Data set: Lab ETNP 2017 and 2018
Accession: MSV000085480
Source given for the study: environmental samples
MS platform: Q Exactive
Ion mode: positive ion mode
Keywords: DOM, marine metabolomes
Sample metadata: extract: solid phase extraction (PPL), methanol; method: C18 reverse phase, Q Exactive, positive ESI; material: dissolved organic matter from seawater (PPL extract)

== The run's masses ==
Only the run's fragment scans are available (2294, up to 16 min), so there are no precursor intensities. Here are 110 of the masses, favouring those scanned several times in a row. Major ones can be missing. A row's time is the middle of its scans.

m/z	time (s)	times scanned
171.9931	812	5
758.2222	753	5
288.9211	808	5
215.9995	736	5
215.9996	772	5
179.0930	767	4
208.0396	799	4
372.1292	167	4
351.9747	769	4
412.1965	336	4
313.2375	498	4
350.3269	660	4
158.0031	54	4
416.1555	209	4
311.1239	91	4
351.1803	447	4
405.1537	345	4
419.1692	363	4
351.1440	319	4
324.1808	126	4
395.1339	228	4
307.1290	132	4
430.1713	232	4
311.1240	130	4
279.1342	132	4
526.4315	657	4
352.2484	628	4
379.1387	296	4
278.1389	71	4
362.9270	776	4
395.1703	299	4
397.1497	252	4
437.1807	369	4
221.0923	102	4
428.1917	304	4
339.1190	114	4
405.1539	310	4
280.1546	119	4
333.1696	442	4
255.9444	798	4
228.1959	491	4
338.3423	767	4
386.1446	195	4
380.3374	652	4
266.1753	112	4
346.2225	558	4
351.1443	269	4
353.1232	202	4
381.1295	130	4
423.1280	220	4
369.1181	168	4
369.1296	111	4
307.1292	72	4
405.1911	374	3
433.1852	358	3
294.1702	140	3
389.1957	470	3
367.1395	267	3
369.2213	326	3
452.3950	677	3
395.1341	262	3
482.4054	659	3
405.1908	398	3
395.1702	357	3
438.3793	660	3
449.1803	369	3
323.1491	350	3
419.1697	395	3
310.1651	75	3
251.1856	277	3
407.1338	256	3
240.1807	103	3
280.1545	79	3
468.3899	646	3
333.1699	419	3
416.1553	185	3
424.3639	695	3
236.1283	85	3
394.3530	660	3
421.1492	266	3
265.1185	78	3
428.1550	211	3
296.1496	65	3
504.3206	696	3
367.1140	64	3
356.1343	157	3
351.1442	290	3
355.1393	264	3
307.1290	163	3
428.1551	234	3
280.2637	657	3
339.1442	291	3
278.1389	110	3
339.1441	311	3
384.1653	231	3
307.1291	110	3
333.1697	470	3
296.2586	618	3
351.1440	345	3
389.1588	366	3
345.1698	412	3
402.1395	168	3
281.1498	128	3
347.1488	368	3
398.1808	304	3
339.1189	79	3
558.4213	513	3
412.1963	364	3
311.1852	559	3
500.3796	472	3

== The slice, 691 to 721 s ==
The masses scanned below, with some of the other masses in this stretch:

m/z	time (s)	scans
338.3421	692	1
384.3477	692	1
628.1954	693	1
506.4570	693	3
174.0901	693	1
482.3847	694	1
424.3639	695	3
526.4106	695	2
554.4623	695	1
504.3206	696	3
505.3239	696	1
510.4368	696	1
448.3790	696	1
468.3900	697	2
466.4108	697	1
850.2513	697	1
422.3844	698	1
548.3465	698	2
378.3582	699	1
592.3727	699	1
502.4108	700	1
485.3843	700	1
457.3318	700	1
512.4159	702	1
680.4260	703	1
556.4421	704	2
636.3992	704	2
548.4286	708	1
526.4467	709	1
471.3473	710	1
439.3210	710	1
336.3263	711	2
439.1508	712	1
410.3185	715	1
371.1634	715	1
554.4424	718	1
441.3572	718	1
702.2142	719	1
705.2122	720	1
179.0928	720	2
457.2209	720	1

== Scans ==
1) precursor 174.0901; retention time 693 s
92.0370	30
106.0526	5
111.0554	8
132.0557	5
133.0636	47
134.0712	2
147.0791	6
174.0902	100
Mass differences fit HCN to 147.0791. Fragments with one fitting formula: 132.0557 C7H6N3+.

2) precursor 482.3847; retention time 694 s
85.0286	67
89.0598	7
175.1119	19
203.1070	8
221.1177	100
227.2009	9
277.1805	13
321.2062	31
C28H52NO5+; most likely C28H48O5 as [M+NH4]+. No structure assigned. A better scan would help confirm this. (p = 0.83).
Assigned peaks: 85.0286 = C4H5O2+ | 175.1119 = C12H15O+ | 203.1070 = C13H15O2+ | 221.1177 = C13H17O3+ | 227.2009 = C14H27O2+

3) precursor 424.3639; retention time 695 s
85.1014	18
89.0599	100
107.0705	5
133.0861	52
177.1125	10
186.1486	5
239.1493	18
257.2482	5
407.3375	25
Likely Laureth-5, CCCCCCCCCCCCOCCOCCOCCOCCOCCO or a close isomer (C22H46O6, [M+NH4]+). (p = 0.82).
Assigned peaks: 85.1014 = C6H13+ | 107.0705 = C4H11O3+ | 186.1486 = C10H20NO2+ | 239.1493 = C10H23O6+ | 407.3375 = C22H47O6+

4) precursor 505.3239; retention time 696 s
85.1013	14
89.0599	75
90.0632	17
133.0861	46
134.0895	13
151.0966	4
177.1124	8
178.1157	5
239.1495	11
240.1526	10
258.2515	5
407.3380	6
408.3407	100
Composition C22H50NO9S+; not identified further. The selected precursor is its M+1 isotope peak. (p = 0.96)

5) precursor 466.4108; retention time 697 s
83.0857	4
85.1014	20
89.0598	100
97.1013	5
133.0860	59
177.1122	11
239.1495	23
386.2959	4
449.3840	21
[M+NH4]+ of C25H52O6; a weak lead is CCCCCCCCCCCCCCCOCCOCCOCCOCCOCCO or something close to it. (p = 0.54).
Assigned peaks: 83.0857 = C6H11+ | 85.1014 = C6H13+ | 97.1013 = C7H13+ | 239.1495 = C10H23O6+ | 449.3840 = C25H53O6+

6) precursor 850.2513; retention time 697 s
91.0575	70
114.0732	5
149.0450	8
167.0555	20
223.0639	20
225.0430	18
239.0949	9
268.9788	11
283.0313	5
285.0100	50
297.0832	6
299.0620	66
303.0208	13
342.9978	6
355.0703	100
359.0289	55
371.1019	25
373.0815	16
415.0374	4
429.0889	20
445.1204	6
Reads as siloxane background ion. (p = 0.95)

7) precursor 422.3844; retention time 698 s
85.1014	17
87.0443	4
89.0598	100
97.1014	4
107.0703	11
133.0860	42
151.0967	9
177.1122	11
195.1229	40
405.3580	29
[M+NH4]+ of C23H48O5; a weak lead is 2-[2-[2-(2-pentadecoxyethoxy)ethoxy]ethoxy]ethanol, CCCCCCCCCCCCCCCOCCOCCOCCOCCO or something close to it. (p = 0.52).
Assigned peaks: 85.1014 = C6H13+ | 87.0443 = C4H7O2+ | 97.1014 = C7H13+ | 107.0703 = C4H11O3+ | 151.0967 = C6H15O4+ | 195.1229 = C8H19O5+ | 405.3580 = C23H49O5+

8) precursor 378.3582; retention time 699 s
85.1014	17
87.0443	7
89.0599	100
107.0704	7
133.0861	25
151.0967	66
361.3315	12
[M+NH4]+ of C21H44O4; a weak lead is 2-[2-(2-pentadecoxyethoxy)ethoxy]ethanol, CCCCCCCCCCCCCCCOCCOCCOCCO or something close to it. (p = 0.66). Class: Organooxygen compounds.
Assigned peaks: 85.1014 = C6H13+ | 87.0443 = C4H7O2+ | 107.0704 = C4H11O3+ | 151.0967 = C6H15O4+ | 361.3315 = C21H45O4+

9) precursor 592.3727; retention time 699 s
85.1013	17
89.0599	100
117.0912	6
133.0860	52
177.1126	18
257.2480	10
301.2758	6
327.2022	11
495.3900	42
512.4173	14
[M+NH4]+ of C26H54O11S; a weak lead is CCCCCCCCCCCCOCCOCCOCCOCCOCCOCCOCCOS(=O)(=O)O or something close to it. (p = 0.57).
Assigned peaks: 85.1013 = C6H13+ | 89.0599 = C4H9O2+ | 117.0912 = C6H13O2+ | 133.0860 = C6H13O3+ | 177.1126 = C8H17O4+ | 257.2480 = C16H33O2+ | 327.2022 = C14H31O8+ | 495.3900 = C26H55O8+

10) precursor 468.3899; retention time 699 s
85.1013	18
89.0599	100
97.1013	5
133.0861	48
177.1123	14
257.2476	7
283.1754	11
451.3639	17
C24H54NO7+; most likely C24H50O7 as [M+NH4]+. No structure assigned. (p = 0.82).
Assigned peaks: 85.1013 = C6H13+ | 97.1013 = C7H13+ | 257.2476 = C16H33O2+ | 283.1754 = C12H27O7+ | 451.3639 = C24H51O7+
Structure candidates for C24H50O7 [M+NH4]+, most likely first: 38% Hexaethylene glycol monododecyl ether, CCCCCCCCCCCCOCCOCCOCCOCCOCCOCCO | 5% CCCCCCCCCCC(C)OCCOCCOCCOCCOCCOCCO (in silico) | 57% not listed

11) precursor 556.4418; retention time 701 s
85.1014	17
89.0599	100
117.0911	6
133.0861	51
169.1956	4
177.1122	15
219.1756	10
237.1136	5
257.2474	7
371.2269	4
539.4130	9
[M+NH4]+ of C28H58O9; a weak lead is Octaethylene glycol monododecyl ether, CCCCCCCCCCCCOCCOCCOCCOCCOCCOCCOCCOCCO or something close to it. (p = 0.57). Class: Organooxygen compounds.
Assigned peaks: 85.1014 = C6H13+ | 89.0599 = C4H9O2+ | 117.0911 = C6H13O2+ | 133.0861 = C6H13O3+ | 169.1956 = C12H25+ | 177.1122 = C8H17O4+ | 257.2474 = C16H33O2+ | 371.2269 = C16H35O9+

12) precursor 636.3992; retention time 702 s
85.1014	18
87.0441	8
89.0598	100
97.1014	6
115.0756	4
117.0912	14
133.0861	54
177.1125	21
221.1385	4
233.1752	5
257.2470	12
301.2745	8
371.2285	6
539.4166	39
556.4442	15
Likely CCCCCCCCCCCCOCCOCCOCCOCCOCCOCCOCCOCCOS(=O)(=O)O or a close isomer (C28H58O12S, [M+NH4]+). (p = 0.72).
Assigned peaks: 85.1014 = C6H13+ | 87.0441 = C4H7O2+ | 89.0598 = C4H9O2+ | 97.1014 = C7H13+ | 115.0756 = C6H11O2+ | 117.0912 = C6H13O2+ | 133.0861 = C6H13O3+ | 177.1125 = C8H17O4+ | 221.1385 = C10H21O5+ | 233.1752 = C12H25O4+ | 257.2470 = C16H33O2+ | 301.2745 = C18H37O3+ | 371.2285 = C16H35O9+ | 539.4166 = C28H59O9+

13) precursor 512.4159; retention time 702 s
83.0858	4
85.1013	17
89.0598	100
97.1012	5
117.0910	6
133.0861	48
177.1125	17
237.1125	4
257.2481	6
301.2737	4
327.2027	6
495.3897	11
Likely Dodecylheptaglycol, CCCCCCCCCCCCOCCOCCOCCOCCOCCOCCOCCO or a close isomer (C26H54O8, [M+NH4]+). (p = 0.70).
Assigned peaks: 83.0858 = C6H11+ | 85.1013 = C6H13+ | 89.0598 = C4H9O2+ | 97.1012 = C7H13+ | 117.0910 = C6H13O2+ | 133.0861 = C6H13O3+ | 177.1125 = C8H17O4+ | 257.2481 = C16H33O2+ | 495.3897 = C26H55O8+

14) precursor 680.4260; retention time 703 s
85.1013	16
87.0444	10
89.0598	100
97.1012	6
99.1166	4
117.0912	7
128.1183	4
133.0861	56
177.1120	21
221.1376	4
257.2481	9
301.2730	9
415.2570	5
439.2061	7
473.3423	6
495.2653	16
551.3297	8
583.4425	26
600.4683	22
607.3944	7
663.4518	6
[M+NH4]+ of C30H62O13S; a weak lead is CCCCCCCCCCCCOCCOCCOCCOCCOCCOCCOCCOCCOCCOS(=O)(=O)O or something close to it. (p = 0.59).
Assigned peaks: 85.1013 = C6H13+ | 87.0444 = C4H7O2+ | 89.0598 = C4H9O2+ | 97.1012 = C7H13+ | 99.1166 = C7H15+ | 117.0912 = C6H13O2+ | 133.0861 = C6H13O3+ | 177.1120 = C8H17O4+ | 221.1376 = C10H21O5+ | 257.2481 = C16H33O2+ | 301.2730 = C18H37O3+ | 583.4425 = C30H63O10+

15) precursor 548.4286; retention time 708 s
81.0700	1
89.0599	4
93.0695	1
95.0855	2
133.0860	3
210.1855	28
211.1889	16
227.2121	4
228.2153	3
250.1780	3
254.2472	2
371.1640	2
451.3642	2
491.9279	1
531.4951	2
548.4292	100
A weak lead: Cer 31:2;O4, C31H59NO5, [M+Na]+. (p = 0.53).
Assigned peaks: 81.0700 = C6H9+ | 93.0695 = C7H9+ | 95.0855 = C7H11+ | 210.1855 = C13H24NO+ | 250.1780 = C13H25NNaO2+ | 254.2472 = C16H32NO+ | 548.4292 = precursor

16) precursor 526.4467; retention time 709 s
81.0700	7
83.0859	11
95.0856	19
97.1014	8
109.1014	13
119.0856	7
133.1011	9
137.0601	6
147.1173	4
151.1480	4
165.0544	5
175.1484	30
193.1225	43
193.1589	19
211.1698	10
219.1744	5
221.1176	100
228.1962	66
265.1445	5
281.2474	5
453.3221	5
Elutes with scan 15, and the two masses fit one molecule, C31H59NO5, as [M+Na]+ there and [M+H]+ here. So this ion is probably C31H60NO5+.
Assigned peaks: 81.0700 = C6H9+ | 83.0859 = C6H11+ | 95.0856 = C7H11+ | 97.1014 = C7H13+ | 109.1014 = C8H13+ | 119.0856 = C9H11+ | 133.1011 = C10H13+ | 137.0601 = C8H9O2+ | 147.1173 = C11H15+ | 151.1480 = C11H19+ | 165.0544 = C9H9O3+ | 175.1484 = C13H19+ | 193.1225 = C12H17O2+ | 193.1589 = C13H21O+ | 211.1698 = C13H23O2+ | 219.1744 = C15H23O+ | 221.1176 = C13H17O3+ | 228.1962 = C13H26NO2+ | 265.1445 = C15H21O4+ | 281.2474 = C18H33O2+

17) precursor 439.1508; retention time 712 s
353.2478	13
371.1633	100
Candidate ion formulas, none certain: C21H28O8P+ 0.13; C26H24NaO5+ 0.12.

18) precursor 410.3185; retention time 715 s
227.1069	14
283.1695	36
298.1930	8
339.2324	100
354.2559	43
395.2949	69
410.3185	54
Mass differences fit C4H8 to 354.2559. Candidate ion formulas, none certain: C24H45NO2P+ 0.10.

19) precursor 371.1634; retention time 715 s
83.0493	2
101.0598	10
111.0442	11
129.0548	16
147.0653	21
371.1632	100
Reads as siloxane background ion. A better scan would help confirm this. (p = 0.93)

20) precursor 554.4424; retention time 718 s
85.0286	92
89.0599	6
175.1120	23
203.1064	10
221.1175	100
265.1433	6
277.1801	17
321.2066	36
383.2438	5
C32H60NO6+; most likely C32H56O6 as [M+NH4]+. No structure assigned. (p = 0.75).
Assigned peaks: 85.0286 = C4H5O2+ | 175.1120 = C12H15O+ | 203.1064 = C13H15O2+ | 221.1175 = C13H17O3+ | 265.1433 = C15H21O4+ | 277.1801 = C17H25O3+ | 383.2438 = C21H35O6+

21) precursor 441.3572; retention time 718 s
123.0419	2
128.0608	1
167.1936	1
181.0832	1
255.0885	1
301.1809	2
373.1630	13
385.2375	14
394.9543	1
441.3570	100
Composition C26H49O5+; not identified further. A better scan would help confirm this.

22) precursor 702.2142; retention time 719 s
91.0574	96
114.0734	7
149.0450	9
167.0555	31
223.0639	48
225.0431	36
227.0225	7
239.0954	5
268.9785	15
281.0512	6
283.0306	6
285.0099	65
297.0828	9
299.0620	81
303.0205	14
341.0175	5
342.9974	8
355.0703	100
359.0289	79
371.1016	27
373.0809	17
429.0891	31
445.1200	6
Reads as siloxane background ion. (p = 0.95)

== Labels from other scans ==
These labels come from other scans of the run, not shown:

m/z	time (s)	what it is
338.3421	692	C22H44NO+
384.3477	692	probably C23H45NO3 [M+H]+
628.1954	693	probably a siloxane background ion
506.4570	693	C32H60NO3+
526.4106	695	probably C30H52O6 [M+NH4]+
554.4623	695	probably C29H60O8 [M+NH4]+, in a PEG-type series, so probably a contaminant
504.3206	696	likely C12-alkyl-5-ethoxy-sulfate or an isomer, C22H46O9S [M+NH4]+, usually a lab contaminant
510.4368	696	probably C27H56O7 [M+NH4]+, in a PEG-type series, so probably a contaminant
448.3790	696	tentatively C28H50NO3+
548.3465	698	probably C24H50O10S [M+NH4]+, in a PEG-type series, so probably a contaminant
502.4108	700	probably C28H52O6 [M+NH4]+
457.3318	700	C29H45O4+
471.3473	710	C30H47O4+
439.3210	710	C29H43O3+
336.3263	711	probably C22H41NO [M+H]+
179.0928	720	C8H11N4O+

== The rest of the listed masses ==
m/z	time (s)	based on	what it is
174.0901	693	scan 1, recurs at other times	not assigned (perhaps background, or a peak's tail)
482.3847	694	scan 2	probably C28H48O5 [M+NH4]+
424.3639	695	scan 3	likely Laureth-5 or an isomer, C22H46O6 [M+NH4]+, usually a lab contaminant
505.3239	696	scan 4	perhaps an isotope peak of C22H50NO9S+
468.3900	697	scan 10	probably C24H50O7 [M+NH4]+, in a PEG-type series, so probably a contaminant
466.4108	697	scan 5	tentatively CCCCCCCCCCCCCCCOCCOCCOCCOCCOCCO or an isomer, C25H52O6 [M+NH4]+, usually a lab contaminant
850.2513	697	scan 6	probably a siloxane background ion
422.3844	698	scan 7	tentatively 2-[2-[2-(2-pentadecoxyethoxy)ethoxy]ethoxy]ethanol or an isomer, C23H48O5 [M+NH4]+, usually a lab contaminant
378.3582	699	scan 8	tentatively 2-[2-(2-pentadecoxyethoxy)ethoxy]ethanol or an isomer, C21H44O4 [M+NH4]+, usually a lab contaminant
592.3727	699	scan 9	tentatively CCCCCCCCCCCCOCCOCCOCCOCCOCCOCCOCCOS(=O)(=O)O or an isomer, C26H54O11S [M+NH4]+, usually a lab contaminant
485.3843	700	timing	probably [M+H]+ of the molecule that gives 502.4108 (C28H52O6)
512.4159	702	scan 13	likely Dodecylheptaglycol or an isomer, C26H54O8 [M+NH4]+, usually a lab contaminant
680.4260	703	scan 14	tentatively CCCCCCCCCCCCOCCOCCOCCOCCOCCOCCOCCOCCOCCOS(=O)(=O)O or an isomer, C30H62O13S [M+NH4]+, usually a lab contaminant
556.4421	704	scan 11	tentatively Octaethylene glycol monododecyl ether or an isomer, C28H58O9 [M+NH4]+, usually a lab contaminant
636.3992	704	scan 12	likely CCCCCCCCCCCCOCCOCCOCCOCCOCCOCCOCCOCCOS(=O)(=O)O or an isomer, C28H58O12S [M+NH4]+, usually a lab contaminant
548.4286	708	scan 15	tentatively Cer 31:2;O4, C31H59NO5 [M+Na]+
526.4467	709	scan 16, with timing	probably [M+H]+ of the molecule that gives 548.4286 (tentatively Cer 31:2;O4)
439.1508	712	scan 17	not assigned
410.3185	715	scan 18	not assigned
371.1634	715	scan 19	probably a siloxane background ion
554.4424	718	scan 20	probably C32H56O6 [M+NH4]+
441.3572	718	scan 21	probably C26H49O5+
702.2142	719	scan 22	probably a siloxane background ion
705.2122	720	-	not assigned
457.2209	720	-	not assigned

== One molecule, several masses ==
- At 700 s, 2 masses probably come from one molecule, C28H52O6: 502.4108 [M+NH4]+ and 485.3843 [M+H]+.
- At 708 s, 2 masses probably come from one molecule, tentatively Cer 31:2;O4 (C31H59NO5): 548.4286 [M+Na]+ and 526.4467 [M+H]+.